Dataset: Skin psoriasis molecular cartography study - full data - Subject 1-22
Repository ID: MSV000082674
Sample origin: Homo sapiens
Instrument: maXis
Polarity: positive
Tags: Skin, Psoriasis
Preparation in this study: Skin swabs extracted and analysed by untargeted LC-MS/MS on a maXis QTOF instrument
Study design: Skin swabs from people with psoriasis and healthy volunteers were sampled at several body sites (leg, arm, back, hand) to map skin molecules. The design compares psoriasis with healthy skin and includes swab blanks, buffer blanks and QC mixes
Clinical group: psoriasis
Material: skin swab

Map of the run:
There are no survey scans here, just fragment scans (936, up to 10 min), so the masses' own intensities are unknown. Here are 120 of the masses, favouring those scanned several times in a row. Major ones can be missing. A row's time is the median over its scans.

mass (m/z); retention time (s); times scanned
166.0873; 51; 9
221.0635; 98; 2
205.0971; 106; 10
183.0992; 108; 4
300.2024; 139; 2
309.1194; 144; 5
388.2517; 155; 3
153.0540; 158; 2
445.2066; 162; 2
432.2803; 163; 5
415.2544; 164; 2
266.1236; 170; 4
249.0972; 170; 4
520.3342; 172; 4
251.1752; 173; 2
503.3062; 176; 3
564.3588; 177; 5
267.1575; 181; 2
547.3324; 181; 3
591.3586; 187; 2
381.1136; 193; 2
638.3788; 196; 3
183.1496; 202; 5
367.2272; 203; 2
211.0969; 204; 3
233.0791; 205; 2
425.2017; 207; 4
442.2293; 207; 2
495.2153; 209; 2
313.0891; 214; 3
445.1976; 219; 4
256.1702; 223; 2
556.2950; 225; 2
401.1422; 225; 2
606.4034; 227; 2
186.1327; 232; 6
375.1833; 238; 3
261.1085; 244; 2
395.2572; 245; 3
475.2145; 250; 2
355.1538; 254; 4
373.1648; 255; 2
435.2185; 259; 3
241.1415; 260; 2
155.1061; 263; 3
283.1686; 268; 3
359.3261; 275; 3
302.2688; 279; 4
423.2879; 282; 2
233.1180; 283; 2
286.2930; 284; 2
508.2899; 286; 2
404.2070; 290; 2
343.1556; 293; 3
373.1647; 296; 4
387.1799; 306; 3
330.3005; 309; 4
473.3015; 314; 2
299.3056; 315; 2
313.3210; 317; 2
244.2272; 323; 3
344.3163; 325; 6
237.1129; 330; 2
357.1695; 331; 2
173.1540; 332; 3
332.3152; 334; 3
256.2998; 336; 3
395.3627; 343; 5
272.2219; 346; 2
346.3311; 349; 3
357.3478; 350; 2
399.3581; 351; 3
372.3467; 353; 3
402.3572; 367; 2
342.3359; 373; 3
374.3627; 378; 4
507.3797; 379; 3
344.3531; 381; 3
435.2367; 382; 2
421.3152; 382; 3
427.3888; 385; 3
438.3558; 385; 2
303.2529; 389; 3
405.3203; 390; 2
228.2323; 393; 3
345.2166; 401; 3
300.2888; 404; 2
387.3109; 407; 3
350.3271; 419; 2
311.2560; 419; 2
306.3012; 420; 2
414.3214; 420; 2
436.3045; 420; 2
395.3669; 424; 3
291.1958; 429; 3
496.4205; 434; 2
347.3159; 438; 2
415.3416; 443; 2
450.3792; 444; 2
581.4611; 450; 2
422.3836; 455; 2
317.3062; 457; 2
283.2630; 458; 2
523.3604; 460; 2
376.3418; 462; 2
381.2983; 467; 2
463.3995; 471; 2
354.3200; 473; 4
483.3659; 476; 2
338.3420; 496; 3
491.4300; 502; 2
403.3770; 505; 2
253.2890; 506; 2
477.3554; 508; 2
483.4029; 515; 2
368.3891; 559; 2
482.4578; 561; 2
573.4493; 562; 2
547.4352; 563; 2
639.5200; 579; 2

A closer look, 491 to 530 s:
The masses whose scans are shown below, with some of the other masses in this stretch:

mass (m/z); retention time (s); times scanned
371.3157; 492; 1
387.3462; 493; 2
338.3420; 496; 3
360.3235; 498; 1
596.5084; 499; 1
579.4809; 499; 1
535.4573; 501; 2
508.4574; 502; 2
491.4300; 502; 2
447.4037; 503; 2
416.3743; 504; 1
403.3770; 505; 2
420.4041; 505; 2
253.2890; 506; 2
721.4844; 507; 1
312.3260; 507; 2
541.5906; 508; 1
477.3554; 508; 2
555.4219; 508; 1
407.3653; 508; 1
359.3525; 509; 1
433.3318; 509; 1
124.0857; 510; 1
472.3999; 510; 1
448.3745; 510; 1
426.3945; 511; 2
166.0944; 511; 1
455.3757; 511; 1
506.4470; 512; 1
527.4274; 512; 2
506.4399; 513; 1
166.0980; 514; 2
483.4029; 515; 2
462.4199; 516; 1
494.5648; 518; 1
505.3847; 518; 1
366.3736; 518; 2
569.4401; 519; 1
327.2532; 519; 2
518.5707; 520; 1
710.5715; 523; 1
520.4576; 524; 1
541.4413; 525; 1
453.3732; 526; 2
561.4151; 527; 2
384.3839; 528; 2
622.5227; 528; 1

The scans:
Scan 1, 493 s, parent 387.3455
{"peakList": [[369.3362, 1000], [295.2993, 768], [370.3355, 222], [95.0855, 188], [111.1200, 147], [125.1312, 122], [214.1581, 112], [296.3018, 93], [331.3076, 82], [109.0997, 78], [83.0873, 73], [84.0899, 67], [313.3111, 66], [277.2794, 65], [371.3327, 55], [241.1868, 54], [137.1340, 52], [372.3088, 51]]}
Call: Neutral losses: H2O to 369.3362. Ranked ion formulas (unconfirmed): C23H47O4+ 0.90. The first would be C23H46O4 as [M+H]+. Under C23H47O4+: fragment formulas: 369.3362 C23H45O3+, 313.3111 C20H41O2+, 295.2993 C20H39O+, 95.0855 C7H11+. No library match.

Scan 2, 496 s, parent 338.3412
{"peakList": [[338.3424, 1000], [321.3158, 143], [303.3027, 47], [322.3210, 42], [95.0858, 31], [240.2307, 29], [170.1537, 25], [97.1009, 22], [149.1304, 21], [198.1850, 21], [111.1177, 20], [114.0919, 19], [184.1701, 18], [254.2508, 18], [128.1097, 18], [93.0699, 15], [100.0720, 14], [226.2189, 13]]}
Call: C22H44NO+; most likely C22H43NO as [M+H]+. No structure assigned.
Peak formulas, by exact mass:
  93.0699 = C7H9+
  95.0858 = C7H11+
  97.1009 = C7H13+
  111.1177 = C8H15+
  114.0919 = C6H12NO+
  170.1537 = C10H20NO+
  184.1701 = C11H22NO+
  198.1850 = C12H24NO+
  321.3158 = C22H41O+ loss of NH3
  338.3424 = C22H44NO+ (precursor)

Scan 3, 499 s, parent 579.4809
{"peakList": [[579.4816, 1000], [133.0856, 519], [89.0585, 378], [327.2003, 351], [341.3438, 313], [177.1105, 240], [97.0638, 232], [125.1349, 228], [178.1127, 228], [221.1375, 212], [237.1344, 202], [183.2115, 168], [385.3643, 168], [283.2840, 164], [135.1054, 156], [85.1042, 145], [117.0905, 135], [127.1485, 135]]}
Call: Tentative composition C32H67O8+.

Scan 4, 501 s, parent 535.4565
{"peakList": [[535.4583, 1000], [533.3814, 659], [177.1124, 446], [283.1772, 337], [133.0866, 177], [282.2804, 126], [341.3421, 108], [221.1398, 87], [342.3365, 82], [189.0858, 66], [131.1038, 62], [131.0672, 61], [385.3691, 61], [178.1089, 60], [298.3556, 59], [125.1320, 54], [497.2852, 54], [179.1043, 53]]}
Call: C30H63O7+; most likely C30H62O7 as [M+H]+. No structure assigned.
Peak formulas, by exact mass:
  125.1320 = C9H17+
  283.1772 = C12H27O7+
  341.3421 = C22H45O2+
  385.3691 = C24H49O3+
  535.4583 = C30H63O7+ (precursor)
Ranked candidates for C30H62O7 [M+H]+:
  0.21 CCCCCCCCCCCCCCCCCCOCCOCCOCCOCCOCCOCCO
  0.10 CCCCCCCCCCCCOCCOCCOCCOCCOCCOCCOCCCCCC
  0.08 CCCCCCCCCCCCCOCCOCCOCCOCCOCCOCCOCCCCC
  0.07 CCCCCCCCCCCCCCCOCCOCCOCCOCCOCCOCCOC(C)C
  0.05 CCCCCCCCCCOCCOCCOCCOCCOCCOCCOCCCCCCCC
  0.49 none of these

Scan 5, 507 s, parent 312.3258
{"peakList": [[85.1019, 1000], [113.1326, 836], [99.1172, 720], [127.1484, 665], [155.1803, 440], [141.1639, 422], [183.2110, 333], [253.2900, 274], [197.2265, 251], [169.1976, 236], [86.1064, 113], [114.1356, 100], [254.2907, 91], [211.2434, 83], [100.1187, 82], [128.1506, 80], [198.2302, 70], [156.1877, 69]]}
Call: Composition C20H42NO+; not identified further.
Peak formulas, by exact mass:
  85.1019 = C6H13+
  99.1172 = C7H15+
  113.1326 = C8H17+
  127.1484 = C9H19+
  141.1639 = C10H21+
  155.1803 = C11H23+
  183.2110 = C13H27+
  197.2265 = C14H29+
  211.2434 = C15H31+
  253.2900 = C18H37+ loss of C2H5NO

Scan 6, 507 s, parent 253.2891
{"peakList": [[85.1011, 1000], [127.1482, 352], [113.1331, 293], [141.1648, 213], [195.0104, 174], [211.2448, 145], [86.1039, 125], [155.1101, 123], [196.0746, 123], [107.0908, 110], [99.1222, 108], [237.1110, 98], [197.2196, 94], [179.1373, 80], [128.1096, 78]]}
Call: Tentative composition C18H37+. This scan alone may not settle the call.
Peak formulas, by exact mass:
  85.1011 = C6H13+
  113.1331 = C8H17+
  127.1482 = C9H19+
  141.1648 = C10H21+

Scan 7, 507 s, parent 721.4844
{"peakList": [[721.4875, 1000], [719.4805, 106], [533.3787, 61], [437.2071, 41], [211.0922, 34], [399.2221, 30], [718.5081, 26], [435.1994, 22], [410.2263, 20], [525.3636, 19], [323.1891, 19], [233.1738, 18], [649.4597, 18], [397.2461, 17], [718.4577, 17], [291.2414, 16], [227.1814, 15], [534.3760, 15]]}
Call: Tentative composition C39H70NaO10+. This ion alone may not settle the call.

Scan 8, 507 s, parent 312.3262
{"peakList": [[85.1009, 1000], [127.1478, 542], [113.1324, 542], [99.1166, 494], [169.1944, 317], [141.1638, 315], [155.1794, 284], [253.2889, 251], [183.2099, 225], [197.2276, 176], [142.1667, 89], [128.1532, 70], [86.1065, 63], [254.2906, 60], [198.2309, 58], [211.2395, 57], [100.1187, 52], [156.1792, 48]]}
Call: Composition C20H42NO+; not identified further.
Peak formulas, by exact mass:
  85.1009 = C6H13+
  99.1166 = C7H15+
  113.1324 = C8H17+
  127.1478 = C9H19+
  141.1638 = C10H21+
  155.1794 = C11H23+
  169.1944 = C12H25+
  183.2099 = C13H27+
  197.2276 = C14H29+
  253.2889 = C18H37+ loss of C2H5NO

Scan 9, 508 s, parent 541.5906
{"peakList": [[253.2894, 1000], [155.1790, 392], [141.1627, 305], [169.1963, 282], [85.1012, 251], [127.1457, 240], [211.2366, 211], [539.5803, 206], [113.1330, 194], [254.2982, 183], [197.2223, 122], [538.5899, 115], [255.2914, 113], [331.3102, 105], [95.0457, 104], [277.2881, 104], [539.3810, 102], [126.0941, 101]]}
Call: Fragments with one fitting formula: 169.1963 C12H25+, 155.1790 C11H23+, 113.1330 C8H17+, 85.1012 C6H13+. No formula scored well. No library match.

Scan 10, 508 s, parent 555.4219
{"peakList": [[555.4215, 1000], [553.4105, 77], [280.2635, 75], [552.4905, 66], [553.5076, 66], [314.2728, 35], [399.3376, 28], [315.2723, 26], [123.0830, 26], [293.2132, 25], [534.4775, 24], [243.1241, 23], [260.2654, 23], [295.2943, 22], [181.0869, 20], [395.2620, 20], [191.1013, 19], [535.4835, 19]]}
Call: No formula scored well. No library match.

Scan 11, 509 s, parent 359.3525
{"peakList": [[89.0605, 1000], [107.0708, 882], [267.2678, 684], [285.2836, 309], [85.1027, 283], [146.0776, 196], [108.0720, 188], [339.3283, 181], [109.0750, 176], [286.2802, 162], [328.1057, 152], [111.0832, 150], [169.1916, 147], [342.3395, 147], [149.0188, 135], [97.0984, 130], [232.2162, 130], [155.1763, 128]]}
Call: Tentative composition C22H47O3+. Much of the strong signal is not assigned to this ion.

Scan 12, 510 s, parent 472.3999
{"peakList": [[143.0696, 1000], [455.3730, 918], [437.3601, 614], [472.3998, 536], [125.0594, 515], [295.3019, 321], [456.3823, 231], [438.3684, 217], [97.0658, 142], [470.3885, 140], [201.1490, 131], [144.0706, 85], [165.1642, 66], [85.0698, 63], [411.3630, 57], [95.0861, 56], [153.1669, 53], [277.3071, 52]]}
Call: Tentative composition C27H54NO5+.
Peak formulas, by exact mass:
  95.0861 = C7H11+
  97.0658 = C6H9O+
  125.0594 = C7H9O2+
  143.0696 = C7H11O3+
  165.1642 = C12H21+
  201.1490 = C11H21O3+
  295.3019 = C20H39O+
  437.3601 = C27H49O4+ loss of H2O + NH3
  455.3730 = C27H51O5+ loss of NH3
  472.3998 = C27H54NO5+ (precursor)

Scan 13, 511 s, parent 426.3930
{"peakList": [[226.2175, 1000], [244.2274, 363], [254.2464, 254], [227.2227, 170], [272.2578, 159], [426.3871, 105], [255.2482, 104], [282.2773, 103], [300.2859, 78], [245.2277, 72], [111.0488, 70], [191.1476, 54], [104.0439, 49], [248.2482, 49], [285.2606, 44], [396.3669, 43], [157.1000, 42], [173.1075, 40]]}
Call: C26H52NO3+; most likely C26H51NO3 as [M+H]+. No structure assigned.
Peak formulas, by exact mass:
  226.2175 = C14H28NO+
  244.2274 = C14H30NO2+
  254.2464 = C16H32NO+
  272.2578 = C16H34NO2+
Ranked candidates for C26H51NO3 [M+H]+:
  0.04 [(3R)-1-amino-1-oxotetradecan-3-yl] dodecanoate, CCCCCCCCCCCC(=O)OC(CCCCCCCCCCC)CC(N)=O
  0.04 2-(dodecanoylamino)ethyl dodecanoate, CCCCCCCCCCCC(=O)NCCOC(=O)CCCCCCCCCCC
  0.03 2-[2-(dodecanoylamino)ethyl]dodecanoic acid, CCCCCCCCCCCC(=O)NCCC(CCCCCCCCCC)C(=O)O
  0.89 none of these

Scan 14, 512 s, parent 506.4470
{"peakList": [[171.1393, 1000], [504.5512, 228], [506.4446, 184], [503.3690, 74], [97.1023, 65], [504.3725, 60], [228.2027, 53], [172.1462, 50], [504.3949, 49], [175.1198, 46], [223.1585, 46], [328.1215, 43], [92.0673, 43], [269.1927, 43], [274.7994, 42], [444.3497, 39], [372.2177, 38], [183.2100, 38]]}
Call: Fragments with one fitting formula: 171.1393 C10H19O2+, 97.1023 C7H13+. No formula scored well. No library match.

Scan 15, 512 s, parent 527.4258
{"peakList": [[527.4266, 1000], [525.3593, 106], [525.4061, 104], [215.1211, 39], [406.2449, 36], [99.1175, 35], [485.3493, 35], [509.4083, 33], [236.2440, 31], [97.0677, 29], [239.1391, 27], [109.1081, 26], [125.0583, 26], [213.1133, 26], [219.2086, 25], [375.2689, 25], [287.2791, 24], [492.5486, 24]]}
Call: Tentative composition C29H60NaO6+. This ion alone may not settle the call.

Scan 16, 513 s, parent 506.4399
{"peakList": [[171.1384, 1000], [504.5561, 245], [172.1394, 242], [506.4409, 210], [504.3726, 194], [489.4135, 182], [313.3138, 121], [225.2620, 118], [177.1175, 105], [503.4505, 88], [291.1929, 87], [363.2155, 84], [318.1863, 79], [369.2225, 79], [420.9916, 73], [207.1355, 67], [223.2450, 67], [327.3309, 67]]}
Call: Tentative composition C28H60NO6+.
Peak formulas, by exact mass:
  171.1384 = C10H19O2+
  489.4135 = C28H57O6+ loss of NH3
  506.4409 = C28H60NO6+ (precursor)

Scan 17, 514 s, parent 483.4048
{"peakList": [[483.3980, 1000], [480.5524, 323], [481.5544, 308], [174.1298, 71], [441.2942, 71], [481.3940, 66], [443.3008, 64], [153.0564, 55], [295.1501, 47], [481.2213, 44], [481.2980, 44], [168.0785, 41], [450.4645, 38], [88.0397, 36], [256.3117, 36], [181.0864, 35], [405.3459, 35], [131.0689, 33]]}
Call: Fragments with one fitting formula: 88.0397 C3H6NO2+. No formula scored well. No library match.

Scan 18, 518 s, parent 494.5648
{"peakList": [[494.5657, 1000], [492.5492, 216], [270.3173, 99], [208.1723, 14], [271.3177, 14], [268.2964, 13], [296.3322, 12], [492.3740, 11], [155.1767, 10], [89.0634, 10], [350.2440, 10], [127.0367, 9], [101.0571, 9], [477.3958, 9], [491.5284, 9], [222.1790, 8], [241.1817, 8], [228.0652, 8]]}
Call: Composition C34H72N+; not identified further.

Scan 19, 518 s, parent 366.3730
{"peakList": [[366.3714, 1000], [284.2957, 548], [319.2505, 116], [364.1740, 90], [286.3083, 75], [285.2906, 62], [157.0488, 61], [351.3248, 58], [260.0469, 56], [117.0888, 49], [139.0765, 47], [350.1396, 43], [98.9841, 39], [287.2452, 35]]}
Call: Tentative composition C24H48NO+.
Peak formulas, by exact mass:
  284.2957 = C18H38NO+ loss of C6H10
  366.3714 = C24H48NO+ (precursor)
Ranked candidates for C24H47NO [M+H]+:
  0.12 N-cyclohexyloctadecanamide, CCCCCCCCCCCCCCCCCC(=O)NC1CCCCC1
  0.88 none of these

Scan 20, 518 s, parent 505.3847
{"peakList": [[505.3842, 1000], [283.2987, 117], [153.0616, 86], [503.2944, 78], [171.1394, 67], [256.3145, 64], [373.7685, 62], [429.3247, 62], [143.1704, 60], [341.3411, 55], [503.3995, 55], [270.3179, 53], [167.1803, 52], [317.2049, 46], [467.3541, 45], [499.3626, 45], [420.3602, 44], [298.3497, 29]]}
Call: Fragments with one fitting formula: 171.1394 C10H19O2+, 167.1803 C12H23+. No formula scored well. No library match.

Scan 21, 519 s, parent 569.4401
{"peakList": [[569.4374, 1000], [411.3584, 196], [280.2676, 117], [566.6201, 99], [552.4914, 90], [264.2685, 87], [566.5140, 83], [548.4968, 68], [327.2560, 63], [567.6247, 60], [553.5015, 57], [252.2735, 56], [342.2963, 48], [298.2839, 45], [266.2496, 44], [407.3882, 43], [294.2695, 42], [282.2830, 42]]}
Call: Neutral losses: C6H10O5 to 407.3882. No formula scored well. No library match.

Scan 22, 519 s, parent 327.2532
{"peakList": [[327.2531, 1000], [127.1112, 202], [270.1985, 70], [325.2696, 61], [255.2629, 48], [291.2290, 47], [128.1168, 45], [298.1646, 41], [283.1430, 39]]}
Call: Tentative composition C19H35O4+. May be an in-source fragment.

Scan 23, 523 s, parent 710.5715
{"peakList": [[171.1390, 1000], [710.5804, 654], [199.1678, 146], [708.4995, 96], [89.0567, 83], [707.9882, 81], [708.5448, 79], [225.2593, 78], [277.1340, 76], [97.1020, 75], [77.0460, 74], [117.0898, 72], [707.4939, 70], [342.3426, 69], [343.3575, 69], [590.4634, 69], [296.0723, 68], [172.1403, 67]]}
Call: Fragments with one fitting formula: 171.1390 C10H19O2+, 97.1020 C7H13+. No formula scored well. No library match.

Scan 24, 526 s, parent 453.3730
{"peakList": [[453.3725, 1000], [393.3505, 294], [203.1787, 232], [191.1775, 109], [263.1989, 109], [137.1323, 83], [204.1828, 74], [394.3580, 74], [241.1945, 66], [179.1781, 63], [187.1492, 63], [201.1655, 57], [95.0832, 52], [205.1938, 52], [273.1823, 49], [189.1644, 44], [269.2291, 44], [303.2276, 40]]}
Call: C31H49O2+; most likely C31H48O2 as [M+H]+. No structure assigned.
Peak formulas, by exact mass:
  137.1323 = C10H17+
  187.1492 = C14H19+
  189.1644 = C14H21+
  201.1655 = C15H21+
  203.1787 = C15H23+
  241.1945 = C18H25+
  393.3505 = C29H45+ loss of C2H4O2
  394.3580 = C29H46+•
  453.3725 = C31H49O2+ (precursor)
Ranked candidates for C31H48O2 [M+H]+:
  0.31 COC(=O)C12CCC(C)(C)CC1C1=CCC3C4(C)CC=CC(C)(C)C4CCC3(C)C1(C)CC2
  0.11 COC(=O)C12CCC(C)(C)CC1C1=CCC3C4(C)CCC(C)C(C)=C4CCC3(C)C1(C)CC2
  0.06 COC(=O)C12CCC(C)(C)CC1C1=CCC3C4(C)CCC(C)=C(C)C4CCC3(C)C1(C)CC2
  0.06 C=C(C)C1CCC2(C)C1CCC1(C)C2CC=C2C3CC(C)(C)CCC3(C(=O)OC)CCC21C
  0.46 none of these

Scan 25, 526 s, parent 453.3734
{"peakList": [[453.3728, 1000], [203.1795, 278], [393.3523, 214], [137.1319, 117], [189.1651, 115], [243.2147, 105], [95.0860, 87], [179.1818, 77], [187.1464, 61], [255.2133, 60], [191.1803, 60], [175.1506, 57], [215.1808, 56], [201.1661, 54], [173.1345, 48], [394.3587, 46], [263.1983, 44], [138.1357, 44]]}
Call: Composition C31H49O2+; not identified further. Likely class: Prenol lipids.
Peak formulas, by exact mass:
  95.0860 = C7H11+
  137.1319 = C10H17+
  189.1651 = C14H21+
  191.1803 = C14H23+
  203.1795 = C15H23+
  215.1808 = C16H23+
  393.3523 = C29H45+ loss of C2H4O2
  394.3587 = C29H46+•
  453.3728 = C31H49O2+ (precursor)

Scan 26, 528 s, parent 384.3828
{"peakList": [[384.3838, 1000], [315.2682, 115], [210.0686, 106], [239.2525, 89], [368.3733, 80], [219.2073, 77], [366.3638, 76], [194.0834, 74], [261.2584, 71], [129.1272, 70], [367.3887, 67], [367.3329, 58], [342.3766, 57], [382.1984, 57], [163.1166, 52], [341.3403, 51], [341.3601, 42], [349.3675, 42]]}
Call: Tentative composition C24H50NO2+.

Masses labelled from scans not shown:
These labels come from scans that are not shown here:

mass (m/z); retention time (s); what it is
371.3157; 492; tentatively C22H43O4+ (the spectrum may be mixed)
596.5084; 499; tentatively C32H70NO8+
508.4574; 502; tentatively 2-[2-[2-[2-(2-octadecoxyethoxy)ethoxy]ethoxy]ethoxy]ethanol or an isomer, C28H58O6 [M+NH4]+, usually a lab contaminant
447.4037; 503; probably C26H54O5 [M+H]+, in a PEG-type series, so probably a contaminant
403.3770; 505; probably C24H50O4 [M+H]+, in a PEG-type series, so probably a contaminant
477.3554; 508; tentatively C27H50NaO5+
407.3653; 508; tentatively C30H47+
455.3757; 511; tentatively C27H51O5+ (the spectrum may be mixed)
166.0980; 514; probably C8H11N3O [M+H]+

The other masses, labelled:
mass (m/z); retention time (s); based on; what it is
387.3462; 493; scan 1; unassigned
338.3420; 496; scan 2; probably C22H43NO [M+H]+
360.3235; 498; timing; probably [M+Na]+ of the molecule that gives 338.3420 (C22H43NO)
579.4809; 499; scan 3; tentatively C32H67O8+, in a PEG-type series, so probably a contaminant
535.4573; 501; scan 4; probably C30H62O7 [M+H]+, in a PEG-type series, so probably a contaminant
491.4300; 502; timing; probably [M+H]+ of the molecule that gives 508.4574 (C28H58O6), usually a lab contaminant
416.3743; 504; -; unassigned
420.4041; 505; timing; probably [M+NH4]+ of the molecule that gives 403.3770 (C24H50O4), in a PEG-type series, so probably a contaminant
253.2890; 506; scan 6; tentatively C18H37+
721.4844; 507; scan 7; tentatively C39H70NaO10+
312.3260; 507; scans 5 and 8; C20H42NO+
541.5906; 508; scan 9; unassigned
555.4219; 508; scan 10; unassigned
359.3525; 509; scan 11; tentatively C22H47O3+ (the spectrum may be mixed), in a PEG-type series, so probably a contaminant
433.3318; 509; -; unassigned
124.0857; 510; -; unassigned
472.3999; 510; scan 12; tentatively C27H54NO5+
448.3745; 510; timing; probably [M+Na]+ of the molecule that gives 426.3945 (C26H51NO3)
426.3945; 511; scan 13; probably C26H51NO3 [M+H]+
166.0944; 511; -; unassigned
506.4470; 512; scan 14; unassigned
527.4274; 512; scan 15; tentatively C29H60NaO6+
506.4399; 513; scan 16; tentatively C28H60NO6+
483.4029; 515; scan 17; unassigned
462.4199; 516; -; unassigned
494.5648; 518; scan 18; probably C34H72N+
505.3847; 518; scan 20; unassigned
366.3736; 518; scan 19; tentatively C24H48NO+
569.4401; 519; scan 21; unassigned
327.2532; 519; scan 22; tentatively C19H35O4+
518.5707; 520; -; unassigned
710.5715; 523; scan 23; unassigned
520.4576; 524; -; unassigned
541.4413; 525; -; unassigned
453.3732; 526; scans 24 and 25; probably C31H48O2 [M+H]+
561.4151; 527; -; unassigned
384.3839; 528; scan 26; tentatively C24H50NO2+
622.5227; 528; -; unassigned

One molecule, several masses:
- At 496 s, 2 masses probably come from one molecule, C22H43NO: 338.3420 [M+H]+ and 360.3235 [M+Na]+.
- At 502 s, 2 masses probably come from one molecule, tentatively 2-[2-[2-[2-(2-octadecoxyethoxy)ethoxy]ethoxy]ethoxy]ethanol or an isomer (C28H58O6), usually a lab contaminant: 508.4574 [M+NH4]+ and 491.4300 [M+H]+.
- At 505 s, 2 masses probably come from one molecule, C24H50O4, in a PEG-type series, so probably a contaminant: 403.3770 [M+H]+ and 420.4041 [M+NH4]+.
- At 511 s, 2 masses probably come from one molecule, C26H51NO3: 426.3945 [M+H]+ and 448.3745 [M+Na]+.